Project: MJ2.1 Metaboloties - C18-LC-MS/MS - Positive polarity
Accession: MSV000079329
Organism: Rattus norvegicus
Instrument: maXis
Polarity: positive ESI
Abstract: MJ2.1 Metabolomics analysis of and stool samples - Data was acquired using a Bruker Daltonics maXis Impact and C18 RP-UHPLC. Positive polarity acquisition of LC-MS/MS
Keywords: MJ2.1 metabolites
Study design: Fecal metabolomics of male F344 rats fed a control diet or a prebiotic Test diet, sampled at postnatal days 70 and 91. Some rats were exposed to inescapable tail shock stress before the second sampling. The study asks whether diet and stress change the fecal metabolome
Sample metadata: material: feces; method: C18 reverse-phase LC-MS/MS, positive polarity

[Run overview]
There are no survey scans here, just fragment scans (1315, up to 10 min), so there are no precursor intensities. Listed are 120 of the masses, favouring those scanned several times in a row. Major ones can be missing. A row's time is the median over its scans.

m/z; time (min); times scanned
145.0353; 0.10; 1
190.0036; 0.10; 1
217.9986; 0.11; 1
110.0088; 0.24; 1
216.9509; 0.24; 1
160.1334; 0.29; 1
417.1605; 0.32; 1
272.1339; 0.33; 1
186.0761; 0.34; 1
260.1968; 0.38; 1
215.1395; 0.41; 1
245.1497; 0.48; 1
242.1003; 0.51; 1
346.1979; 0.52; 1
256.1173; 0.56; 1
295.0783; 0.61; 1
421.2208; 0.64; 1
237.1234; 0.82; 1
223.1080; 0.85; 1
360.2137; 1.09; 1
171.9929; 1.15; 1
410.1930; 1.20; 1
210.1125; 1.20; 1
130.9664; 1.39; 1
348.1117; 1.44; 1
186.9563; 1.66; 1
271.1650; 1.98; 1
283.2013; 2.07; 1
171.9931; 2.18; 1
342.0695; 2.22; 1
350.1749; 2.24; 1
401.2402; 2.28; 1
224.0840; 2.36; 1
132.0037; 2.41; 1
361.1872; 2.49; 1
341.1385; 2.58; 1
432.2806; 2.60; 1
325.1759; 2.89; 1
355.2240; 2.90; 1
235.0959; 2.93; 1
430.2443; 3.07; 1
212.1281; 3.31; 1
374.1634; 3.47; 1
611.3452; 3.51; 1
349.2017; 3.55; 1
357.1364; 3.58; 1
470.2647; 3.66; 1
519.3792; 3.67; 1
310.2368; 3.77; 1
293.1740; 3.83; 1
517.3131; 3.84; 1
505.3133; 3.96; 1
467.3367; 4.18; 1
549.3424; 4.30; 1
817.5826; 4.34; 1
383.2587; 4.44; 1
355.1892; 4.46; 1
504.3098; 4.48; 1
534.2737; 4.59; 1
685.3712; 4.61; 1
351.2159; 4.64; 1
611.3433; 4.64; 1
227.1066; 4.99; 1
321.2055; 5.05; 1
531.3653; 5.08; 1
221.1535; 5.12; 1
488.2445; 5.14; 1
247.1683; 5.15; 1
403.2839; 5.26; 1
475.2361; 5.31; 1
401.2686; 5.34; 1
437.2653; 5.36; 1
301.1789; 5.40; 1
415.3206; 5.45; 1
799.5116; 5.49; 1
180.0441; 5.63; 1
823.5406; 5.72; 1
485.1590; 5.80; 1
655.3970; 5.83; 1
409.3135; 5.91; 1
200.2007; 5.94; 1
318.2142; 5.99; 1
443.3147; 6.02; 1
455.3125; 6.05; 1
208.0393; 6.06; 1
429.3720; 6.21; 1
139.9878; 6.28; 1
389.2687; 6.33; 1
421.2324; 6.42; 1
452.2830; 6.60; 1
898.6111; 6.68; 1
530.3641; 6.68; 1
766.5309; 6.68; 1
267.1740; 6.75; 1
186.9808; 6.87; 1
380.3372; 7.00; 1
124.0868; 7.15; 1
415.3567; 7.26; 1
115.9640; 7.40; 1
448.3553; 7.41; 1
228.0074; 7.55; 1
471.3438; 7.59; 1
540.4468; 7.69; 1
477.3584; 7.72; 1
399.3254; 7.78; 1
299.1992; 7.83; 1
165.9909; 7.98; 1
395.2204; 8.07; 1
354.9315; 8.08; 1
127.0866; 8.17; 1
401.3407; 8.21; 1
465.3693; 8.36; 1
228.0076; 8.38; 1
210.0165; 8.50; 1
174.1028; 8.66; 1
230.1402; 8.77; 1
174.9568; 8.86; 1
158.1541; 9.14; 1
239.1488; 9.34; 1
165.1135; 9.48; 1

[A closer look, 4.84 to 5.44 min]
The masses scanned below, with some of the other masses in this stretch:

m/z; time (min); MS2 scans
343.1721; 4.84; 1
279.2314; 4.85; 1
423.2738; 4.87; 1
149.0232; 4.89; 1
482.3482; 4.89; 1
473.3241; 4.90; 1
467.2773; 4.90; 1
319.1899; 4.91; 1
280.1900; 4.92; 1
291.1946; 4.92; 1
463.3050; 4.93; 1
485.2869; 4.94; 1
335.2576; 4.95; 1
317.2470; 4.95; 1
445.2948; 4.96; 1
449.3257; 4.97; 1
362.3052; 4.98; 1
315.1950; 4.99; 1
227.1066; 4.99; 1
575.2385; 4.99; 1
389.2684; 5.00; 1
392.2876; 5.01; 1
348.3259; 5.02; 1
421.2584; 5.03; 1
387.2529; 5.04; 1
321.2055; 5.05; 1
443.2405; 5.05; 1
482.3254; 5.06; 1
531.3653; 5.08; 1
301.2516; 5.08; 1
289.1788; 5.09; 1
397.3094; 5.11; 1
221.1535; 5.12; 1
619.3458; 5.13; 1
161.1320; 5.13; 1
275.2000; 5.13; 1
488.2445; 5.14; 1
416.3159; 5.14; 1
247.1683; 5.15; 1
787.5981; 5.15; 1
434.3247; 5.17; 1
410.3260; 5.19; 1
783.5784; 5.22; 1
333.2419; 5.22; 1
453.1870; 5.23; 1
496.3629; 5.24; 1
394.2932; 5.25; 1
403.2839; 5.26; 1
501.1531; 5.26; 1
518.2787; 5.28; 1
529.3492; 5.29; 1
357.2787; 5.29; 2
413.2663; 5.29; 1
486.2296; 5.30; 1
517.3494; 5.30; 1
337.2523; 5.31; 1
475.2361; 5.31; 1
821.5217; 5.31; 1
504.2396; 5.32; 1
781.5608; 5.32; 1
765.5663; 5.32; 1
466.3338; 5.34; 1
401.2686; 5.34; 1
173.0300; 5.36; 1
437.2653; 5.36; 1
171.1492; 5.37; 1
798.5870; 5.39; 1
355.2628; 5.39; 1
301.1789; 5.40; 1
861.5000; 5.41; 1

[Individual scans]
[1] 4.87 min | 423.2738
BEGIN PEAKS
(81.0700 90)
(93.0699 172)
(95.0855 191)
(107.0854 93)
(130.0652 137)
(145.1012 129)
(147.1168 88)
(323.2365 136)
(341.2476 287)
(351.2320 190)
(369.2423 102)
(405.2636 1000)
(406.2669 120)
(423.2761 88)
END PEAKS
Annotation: Fragments: 405.2636 C24H37O5+, 351.2320 C24H31O2+, 341.2476 C23H33O2+, 323.2365 C23H31O+, 95.0855 C7H11+, 93.0699 C7H9+. Likely formula C24H38O6 ([M+H]+, ion C24H39O6+). Confidence 0.94.

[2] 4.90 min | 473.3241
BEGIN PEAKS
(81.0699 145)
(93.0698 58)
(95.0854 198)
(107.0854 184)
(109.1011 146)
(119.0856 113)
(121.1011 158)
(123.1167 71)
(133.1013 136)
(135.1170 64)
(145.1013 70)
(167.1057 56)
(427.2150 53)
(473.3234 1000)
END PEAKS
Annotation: Fragments: 121.1011 C9H13+, 107.0854 C8H11+, 95.0854 C7H11+. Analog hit: terpestacin | CC1=CCC2(C)C(=O)C(O)=C(C(C)CO)C2CC=C(C)C(O)CCC(C)=CCC1 | [M+H-H2O]+ | delta +88.0524 | +C4H8O2. (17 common, 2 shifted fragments) Ion formula C29H45O5+. The formula is firmer than the structure.

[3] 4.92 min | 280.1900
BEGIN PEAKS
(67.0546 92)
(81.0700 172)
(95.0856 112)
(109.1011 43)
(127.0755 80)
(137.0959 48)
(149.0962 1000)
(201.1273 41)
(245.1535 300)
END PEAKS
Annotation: Peaks explained: 245.1535 C16H21O2+, 149.0962 C10H13O+, 81.0700 C6H9+. The ion is C16H26NO3+. Confidence 1.00.

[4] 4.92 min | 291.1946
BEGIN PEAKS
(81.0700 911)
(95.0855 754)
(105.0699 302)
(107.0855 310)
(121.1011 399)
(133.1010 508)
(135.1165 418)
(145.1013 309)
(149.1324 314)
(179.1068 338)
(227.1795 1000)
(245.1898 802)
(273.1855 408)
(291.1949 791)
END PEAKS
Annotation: Peaks explained: 245.1898 C17H25O+, 227.1795 C17H23+, 135.1165 C10H15+, 133.1010 C10H13+, 95.0855 C7H11+, 81.0700 C6H9+. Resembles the [M+H-H2O]+ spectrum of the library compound (CC(=CCO)CCC1C(C)(O)CCC2C(C)(C(=O)O)CCCC12C, m/z 321.2424); the precursor differs by -C2H6. (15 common, 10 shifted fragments) That gives C18H27O3+. The formula is firmer than the structure.

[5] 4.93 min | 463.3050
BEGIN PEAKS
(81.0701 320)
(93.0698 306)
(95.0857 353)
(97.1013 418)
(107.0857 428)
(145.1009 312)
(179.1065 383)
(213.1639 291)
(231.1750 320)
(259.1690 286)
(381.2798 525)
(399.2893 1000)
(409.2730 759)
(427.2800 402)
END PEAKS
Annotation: Assigned product ions: 409.2730 C27H37O3+, 399.2893 C26H39O3+, 381.2798 C26H37O2+, 107.0857 C8H11+. The ion is C27H43O6+. Confidence 1.00.

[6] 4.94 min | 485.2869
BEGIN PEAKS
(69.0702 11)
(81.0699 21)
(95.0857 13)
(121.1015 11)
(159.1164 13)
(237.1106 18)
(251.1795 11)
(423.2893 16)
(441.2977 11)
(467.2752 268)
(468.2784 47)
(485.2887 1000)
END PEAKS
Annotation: Assigned ions: 467.2752 C27H40NaO5+, 423.2893 C26H40NaO3+, 237.1106 C11H18NaO4+, 81.0699 C6H9+. Likely formula C27H42O6 ([M+Na]+, ion C27H42NaO6+). Confidence 0.93. Class: Steroids and steroid derivatives.

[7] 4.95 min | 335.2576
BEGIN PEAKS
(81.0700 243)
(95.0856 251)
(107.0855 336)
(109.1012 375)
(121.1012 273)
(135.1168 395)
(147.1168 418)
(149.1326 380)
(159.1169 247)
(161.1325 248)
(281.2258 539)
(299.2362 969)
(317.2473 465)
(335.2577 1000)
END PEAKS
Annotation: The precursor loses H4O2 (two waters) to 299.2362. Level 3: C21H34O3 | [M+H]+ | 11-Keto-pregnanediol or isomer | CC(O)C1CCC2C3CCC4CC(O)CCC4(C)C3C(=O)CC12C. (Steroids and steroid derivatives)

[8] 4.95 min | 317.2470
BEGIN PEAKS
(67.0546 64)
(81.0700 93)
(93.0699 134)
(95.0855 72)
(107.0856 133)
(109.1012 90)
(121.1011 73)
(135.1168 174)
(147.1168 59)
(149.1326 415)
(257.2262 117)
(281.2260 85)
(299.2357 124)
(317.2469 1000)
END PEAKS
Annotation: Elutes with scan 7, and together they fit one molecule, C21H34O3, as [M+H]+ there and [M+H-H2O]+ here. The ion is then C21H33O2+.

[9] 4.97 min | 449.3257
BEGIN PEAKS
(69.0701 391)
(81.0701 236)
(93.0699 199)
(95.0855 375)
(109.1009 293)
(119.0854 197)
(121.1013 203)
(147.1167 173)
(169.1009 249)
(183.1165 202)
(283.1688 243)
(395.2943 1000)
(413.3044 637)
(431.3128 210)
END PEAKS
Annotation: Assigned ions: 413.3044 C27H41O3+, 395.2943 C27H39O2+, 95.0855 C7H11+, 69.0701 C5H9+. The ion is C27H45O5+. Confidence 1.00. Class: Steroids and steroid derivatives.
Ranked candidates for C27H44O5 [M+H]+: 22-Deoxyecdysone, CC(CCCC(C)(C)O)C1CCC2(O)C3=CC(=O)C4CC(O)C(O)CC4(C)C3CCC12C, p=10%; none of these, p=90%

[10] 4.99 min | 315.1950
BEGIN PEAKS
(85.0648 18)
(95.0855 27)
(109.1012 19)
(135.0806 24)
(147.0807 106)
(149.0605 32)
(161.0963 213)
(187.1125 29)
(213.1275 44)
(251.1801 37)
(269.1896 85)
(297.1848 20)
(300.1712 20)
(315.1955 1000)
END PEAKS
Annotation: Assigned ions: 161.0963 C11H13O+, 147.0807 C10H11O+. The ion is C20H27O3+. Confidence 1.00. Class: Prenol lipids.

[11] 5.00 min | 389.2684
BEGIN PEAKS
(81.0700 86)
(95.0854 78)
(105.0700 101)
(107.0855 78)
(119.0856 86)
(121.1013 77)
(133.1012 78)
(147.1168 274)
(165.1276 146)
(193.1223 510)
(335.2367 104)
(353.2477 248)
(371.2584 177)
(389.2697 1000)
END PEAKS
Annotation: Assigned product ions: 353.2477 C24H33O2+, 193.1223 C12H17O2+, 147.1168 C11H15+. Likely formula C24H36O4 ([M+H]+, ion C24H37O4+). Confidence 0.71. Class: Steroids and steroid derivatives.
Ranked candidates for C24H36O4 [M+H]+: 3beta-Hydroxy-11-oxo-5beta-chol-8-en-24-oic Acid, CC(CCC(=O)O)C1CCC2C3=C(C(=O)CC21C)C1(C)CCC(O)CC1CC3, p=18%; 3beta-Hydroxy-7-oxochol-5-en-24-oic Acid, CC(CCC(=O)O)C1CCC2C3C(=O)C=C4CC(O)CCC4(C)C3CCC12C, p=9%; 3,6-Diketocholanic acid, CC(CCC(=O)O)C1CCC2C3CC(=O)C4CC(=O)CCC4(C)C3CCC12C, p=4%; none of these, p=69%

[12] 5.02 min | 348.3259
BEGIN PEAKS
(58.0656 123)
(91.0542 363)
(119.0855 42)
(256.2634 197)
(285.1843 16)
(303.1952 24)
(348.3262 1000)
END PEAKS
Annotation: Peaks explained: 256.2634 C16H34NO+, 91.0542 C7H7+, 58.0656 C3H8N+. Likely formula C23H42NO ([M]+, ion C23H42NO+). Confidence 0.93. Class: Benzene and substituted derivatives.
Ranked candidates for C23H42NO [M]+: C[N+](C)(CCCCCCCCCCCCCCO)Cc1ccccc1 (in silico), p=18%; none of these, p=82%

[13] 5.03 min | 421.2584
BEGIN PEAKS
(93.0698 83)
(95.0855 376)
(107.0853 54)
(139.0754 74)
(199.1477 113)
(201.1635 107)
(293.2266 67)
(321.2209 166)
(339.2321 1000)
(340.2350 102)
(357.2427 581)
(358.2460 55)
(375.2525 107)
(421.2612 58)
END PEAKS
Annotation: Fragments: 357.2427 C23H33O3+, 339.2321 C23H31O2+, 95.0855 C7H11+. The ion is C24H37O6+. Confidence 1.00. Class: Steroids and steroid derivatives.

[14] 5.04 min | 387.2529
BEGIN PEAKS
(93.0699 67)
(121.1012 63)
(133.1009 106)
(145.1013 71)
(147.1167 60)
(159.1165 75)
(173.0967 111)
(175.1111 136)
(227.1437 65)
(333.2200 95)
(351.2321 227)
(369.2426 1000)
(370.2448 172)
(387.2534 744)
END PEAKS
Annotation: Peaks explained: 369.2426 C24H33O3+, 351.2321 C24H31O2+, 175.1111 C12H15O+. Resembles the [M+H-H2O]+ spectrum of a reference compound (CC(CCC(=O)O)C1CCC2C3CC(=O)C4CC(O)CCC4(C)C3CCC12C, m/z 373.2737); the precursor differs by +O -H2. (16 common, 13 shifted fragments) Ion formula C24H35O4+. The link is tentative.

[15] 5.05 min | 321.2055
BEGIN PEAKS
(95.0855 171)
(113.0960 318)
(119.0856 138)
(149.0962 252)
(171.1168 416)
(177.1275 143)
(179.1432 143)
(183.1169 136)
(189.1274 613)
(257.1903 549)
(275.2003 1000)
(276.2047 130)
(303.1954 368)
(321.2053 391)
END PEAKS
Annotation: Fragments: 275.2003 C18H27O2+, 257.1903 C18H25O+, 189.1274 C13H17O+. Likely formula C19H28O4 ([M+H]+, ion C19H29O4+). Confidence 0.86.

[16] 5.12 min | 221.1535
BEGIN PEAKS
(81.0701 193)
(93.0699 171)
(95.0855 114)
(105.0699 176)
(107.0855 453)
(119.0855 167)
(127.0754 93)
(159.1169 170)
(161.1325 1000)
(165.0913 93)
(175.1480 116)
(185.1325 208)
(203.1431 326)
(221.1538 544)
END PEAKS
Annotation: Assigned product ions: 203.1431 C14H19O+, 185.1325 C14H17+, 161.1325 C12H17+, 107.0855 C8H11+, 105.0699 C8H9+, 81.0701 C6H9+. The ion is C14H21O2+. Confidence 1.00.

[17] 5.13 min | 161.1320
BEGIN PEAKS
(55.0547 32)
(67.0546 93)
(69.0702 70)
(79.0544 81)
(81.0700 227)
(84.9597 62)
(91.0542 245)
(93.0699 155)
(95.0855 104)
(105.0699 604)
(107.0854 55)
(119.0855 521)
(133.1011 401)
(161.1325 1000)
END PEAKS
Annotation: Fragment formulas: 133.1011 C10H13+, 119.0855 C9H11+, 105.0699 C8H9+, 93.0699 C7H9+, 91.0542 C7H7+, 81.0700 C6H9+. The ion is C12H17+. Confidence 0.99.

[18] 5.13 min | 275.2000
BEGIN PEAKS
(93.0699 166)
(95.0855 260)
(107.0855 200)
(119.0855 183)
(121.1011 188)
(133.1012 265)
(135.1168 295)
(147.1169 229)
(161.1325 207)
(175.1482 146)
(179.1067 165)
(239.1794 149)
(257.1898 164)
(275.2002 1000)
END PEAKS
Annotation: Peaks explained: 135.1168 C10H15+, 133.1012 C10H13+. The ion is C18H27O2+. Confidence 1.00.

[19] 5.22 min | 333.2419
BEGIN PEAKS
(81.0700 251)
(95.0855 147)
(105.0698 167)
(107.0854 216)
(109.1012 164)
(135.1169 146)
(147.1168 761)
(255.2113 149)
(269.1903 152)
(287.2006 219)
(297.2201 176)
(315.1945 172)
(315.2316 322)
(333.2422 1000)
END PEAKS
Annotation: Fragments: 315.2316 C21H31O2+, 287.2006 C19H27O2+, 147.1168 C11H15+, 81.0700 C6H9+. Likely formula C21H32O3 ([M+H]+, ion C21H33O3+). Confidence 0.86. Class: Steroids and steroid derivatives.

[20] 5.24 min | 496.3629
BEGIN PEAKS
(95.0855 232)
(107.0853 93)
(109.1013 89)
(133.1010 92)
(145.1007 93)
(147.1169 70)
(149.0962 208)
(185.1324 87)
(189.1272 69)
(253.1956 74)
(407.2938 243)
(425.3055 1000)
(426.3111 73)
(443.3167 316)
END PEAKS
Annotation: Assigned ions: 443.3167 C28H43O4+, 425.3055 C28H41O3+, 407.2938 C28H39O2+, 149.0962 C10H13O+, 107.0853 C8H11+, 95.0855 C7H11+. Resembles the [M+NH4]+ spectrum of trihydroxycholestanoic acid (CC(CCCC(C)C1CCC2C3C(O)CC4CC(O)CCC4(C)C3CC(O)C12C)C(=O)O, m/z 468.3684); the precursor differs by +CO. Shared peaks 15, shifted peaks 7. So [M+NH4]+ of C28H46O6. The scaffold is a hypothesis.

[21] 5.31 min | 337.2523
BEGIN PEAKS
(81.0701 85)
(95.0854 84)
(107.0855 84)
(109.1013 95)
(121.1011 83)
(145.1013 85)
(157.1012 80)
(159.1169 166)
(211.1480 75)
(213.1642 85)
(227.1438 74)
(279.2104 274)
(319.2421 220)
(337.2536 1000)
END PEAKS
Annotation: Assigned product ions: 319.2421 C24H31+, 279.2104 C21H27+. Ion formula probably C24H33O+. May be an in-source fragment. Confidence 0.55.

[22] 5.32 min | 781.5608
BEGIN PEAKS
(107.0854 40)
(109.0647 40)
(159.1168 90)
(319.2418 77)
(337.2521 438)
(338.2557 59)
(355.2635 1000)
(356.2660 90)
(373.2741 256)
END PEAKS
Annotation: Assigned ions: 355.2635 C24H35O2+, 337.2521 C24H33O+. The ion is C48H77O8+. Confidence 1.00. Class: Steroids and steroid derivatives.

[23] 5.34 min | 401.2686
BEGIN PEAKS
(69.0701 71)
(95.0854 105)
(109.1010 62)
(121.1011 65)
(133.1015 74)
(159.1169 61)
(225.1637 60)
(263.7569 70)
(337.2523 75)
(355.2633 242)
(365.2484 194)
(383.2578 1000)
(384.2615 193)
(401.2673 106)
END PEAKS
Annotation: Fragment formulas: 383.2578 C25H35O3+, 355.2633 C24H35O2+. The ion is C25H37O4+. Confidence 0.99.

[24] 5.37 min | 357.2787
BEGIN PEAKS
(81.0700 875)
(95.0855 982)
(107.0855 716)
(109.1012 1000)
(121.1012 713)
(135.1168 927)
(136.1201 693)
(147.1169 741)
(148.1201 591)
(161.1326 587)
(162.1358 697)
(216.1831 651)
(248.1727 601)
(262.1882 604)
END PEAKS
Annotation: Assigned product ions: 109.1012 C8H13+, 95.0855 C7H11+. The ion is C24H37O2+. Confidence 0.99. Class: Steroids and steroid derivatives. May be an in-source fragment.

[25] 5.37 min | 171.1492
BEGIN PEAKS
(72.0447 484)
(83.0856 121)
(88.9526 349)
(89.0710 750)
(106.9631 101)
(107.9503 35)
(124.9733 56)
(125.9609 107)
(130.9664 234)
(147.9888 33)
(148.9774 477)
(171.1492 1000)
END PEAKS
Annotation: Fragments: 89.0710 C3H9N2O+, 72.0447 C3H6NO+. The ion is C9H19N2O+. Confidence 0.96.
Ranked candidates for C9H18N2O [M+H]+: 3-Cyclohexyl-1,1-dimethylurea, CN(C)C(=O)NC1CCCCC1, p=37%; none of these, p=63%

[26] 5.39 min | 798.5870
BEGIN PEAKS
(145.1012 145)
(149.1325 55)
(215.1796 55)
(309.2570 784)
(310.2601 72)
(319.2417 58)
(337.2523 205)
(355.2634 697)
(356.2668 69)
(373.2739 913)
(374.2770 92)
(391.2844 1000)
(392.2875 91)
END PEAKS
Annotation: The ion is C48H80NO8+. This ion alone may not settle the call. Confidence 0.93.

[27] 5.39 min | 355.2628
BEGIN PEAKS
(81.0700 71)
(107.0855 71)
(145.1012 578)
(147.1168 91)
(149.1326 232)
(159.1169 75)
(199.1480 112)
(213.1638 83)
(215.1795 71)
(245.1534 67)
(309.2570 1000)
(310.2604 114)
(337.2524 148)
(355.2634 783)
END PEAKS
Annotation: Assigned ions: 337.2524 C24H33O+, 309.2570 C23H33+, 149.1326 C11H17+, 145.1012 C11H13+. The ion is C24H35O2+. Confidence 1.00. Class: Steroids and steroid derivatives.

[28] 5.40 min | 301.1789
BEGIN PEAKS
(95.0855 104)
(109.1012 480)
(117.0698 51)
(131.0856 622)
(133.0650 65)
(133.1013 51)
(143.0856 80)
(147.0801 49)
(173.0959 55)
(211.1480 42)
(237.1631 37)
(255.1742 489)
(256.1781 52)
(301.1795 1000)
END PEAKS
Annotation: Assigned ions: 255.1742 C18H23O+, 131.0856 C10H11+, 109.1012 C8H13+. Likely formula C19H24O3 ([M+H]+, ion C19H25O3+). Confidence 0.98. Class: Prenol lipids.
Ranked candidates for C19H24O3 [M+H]+: Angustanoic acid G, CC(=O)c1ccc2c(c1)CCC1C(C)(C(=O)O)CCCC21C, p=49%; none of these, p=51%

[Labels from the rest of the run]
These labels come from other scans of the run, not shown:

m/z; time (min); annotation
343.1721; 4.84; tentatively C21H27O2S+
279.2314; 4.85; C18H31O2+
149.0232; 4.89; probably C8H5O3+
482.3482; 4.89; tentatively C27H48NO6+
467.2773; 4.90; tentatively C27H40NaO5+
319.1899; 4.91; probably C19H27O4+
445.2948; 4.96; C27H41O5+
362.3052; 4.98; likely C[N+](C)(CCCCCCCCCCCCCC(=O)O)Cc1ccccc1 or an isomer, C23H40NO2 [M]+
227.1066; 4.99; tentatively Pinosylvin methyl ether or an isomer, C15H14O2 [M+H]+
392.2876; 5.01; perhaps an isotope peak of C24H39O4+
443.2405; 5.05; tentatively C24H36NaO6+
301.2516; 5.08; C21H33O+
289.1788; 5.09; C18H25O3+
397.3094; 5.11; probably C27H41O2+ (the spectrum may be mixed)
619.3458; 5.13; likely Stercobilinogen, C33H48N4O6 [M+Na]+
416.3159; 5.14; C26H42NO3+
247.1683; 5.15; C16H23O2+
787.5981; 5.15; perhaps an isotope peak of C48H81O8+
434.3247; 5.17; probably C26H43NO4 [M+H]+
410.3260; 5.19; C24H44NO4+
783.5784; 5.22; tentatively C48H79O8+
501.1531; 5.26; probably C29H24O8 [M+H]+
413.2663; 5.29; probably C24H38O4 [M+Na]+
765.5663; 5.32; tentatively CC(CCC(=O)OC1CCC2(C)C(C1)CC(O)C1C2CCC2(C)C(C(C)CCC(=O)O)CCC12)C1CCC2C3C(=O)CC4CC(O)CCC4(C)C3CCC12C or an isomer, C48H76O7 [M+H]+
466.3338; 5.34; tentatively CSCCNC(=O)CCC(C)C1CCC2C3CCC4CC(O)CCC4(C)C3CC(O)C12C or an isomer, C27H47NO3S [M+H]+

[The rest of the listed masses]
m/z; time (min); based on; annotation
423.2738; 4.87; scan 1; probably C24H38O6 [M+H]+
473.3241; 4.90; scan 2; C29H45O5+
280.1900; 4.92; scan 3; C16H26NO3+
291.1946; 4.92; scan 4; C18H27O3+
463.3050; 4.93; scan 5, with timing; probably [M+H]+ of the molecule that gives 485.2869 (C27H42O6)
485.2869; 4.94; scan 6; probably C27H42O6 [M+Na]+
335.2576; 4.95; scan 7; tentatively 11-Keto-pregnanediol or an isomer, C21H34O3 [M+H]+
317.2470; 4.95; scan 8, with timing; probably [M+H-H2O]+ of the molecule that gives 335.2576 (tentatively 11-Keto-pregnanediol or an isomer)
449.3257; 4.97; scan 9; C27H45O5+
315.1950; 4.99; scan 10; C20H27O3+
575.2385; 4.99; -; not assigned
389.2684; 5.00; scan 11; probably C24H36O4 [M+H]+
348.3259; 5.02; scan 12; probably C23H42NO [M]+
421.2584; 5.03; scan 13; C24H37O6+
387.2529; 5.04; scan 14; C24H35O4+
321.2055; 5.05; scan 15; probably C19H28O4 [M+H]+
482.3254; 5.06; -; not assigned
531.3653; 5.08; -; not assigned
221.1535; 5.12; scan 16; C14H21O2+
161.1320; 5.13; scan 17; C12H17+
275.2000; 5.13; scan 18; C18H27O2+
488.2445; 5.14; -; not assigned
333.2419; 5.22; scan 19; probably C21H32O3 [M+H]+
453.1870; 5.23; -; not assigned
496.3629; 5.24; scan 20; probably C28H46O6 [M+NH4]+
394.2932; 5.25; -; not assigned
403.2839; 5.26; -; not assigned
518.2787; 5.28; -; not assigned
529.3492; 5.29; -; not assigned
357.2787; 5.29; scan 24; C24H37O2+
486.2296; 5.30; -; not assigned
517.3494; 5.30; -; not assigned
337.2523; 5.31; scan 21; tentatively C24H33O+
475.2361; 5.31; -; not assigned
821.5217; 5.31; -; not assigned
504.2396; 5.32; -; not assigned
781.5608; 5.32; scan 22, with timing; probably [2M+H]+ of the molecule that gives 413.2663 (C24H38O4)
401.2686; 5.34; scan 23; C25H37O4+
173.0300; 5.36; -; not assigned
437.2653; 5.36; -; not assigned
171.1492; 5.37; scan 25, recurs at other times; C9H19N2O+ (perhaps background, or a peak's tail)
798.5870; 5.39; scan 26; probably C48H80NO8+
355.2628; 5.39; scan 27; C24H35O2+
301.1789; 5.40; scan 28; probably C19H24O3 [M+H]+
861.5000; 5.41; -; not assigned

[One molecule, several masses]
- At 4.94 min, 2 masses probably come from one molecule, C27H42O6: 485.2869 [M+Na]+ and 463.3050 [M+H]+.
- At 4.95 min, 2 masses probably come from one molecule, tentatively 11-Keto-pregnanediol or an isomer (C21H34O3): 335.2576 [M+H]+ and 317.2470 [M+H-H2O]+.
- At 5.29 min, 2 masses probably come from one molecule, C24H38O4: 413.2663 [M+Na]+ and 781.5608 [2M+H]+.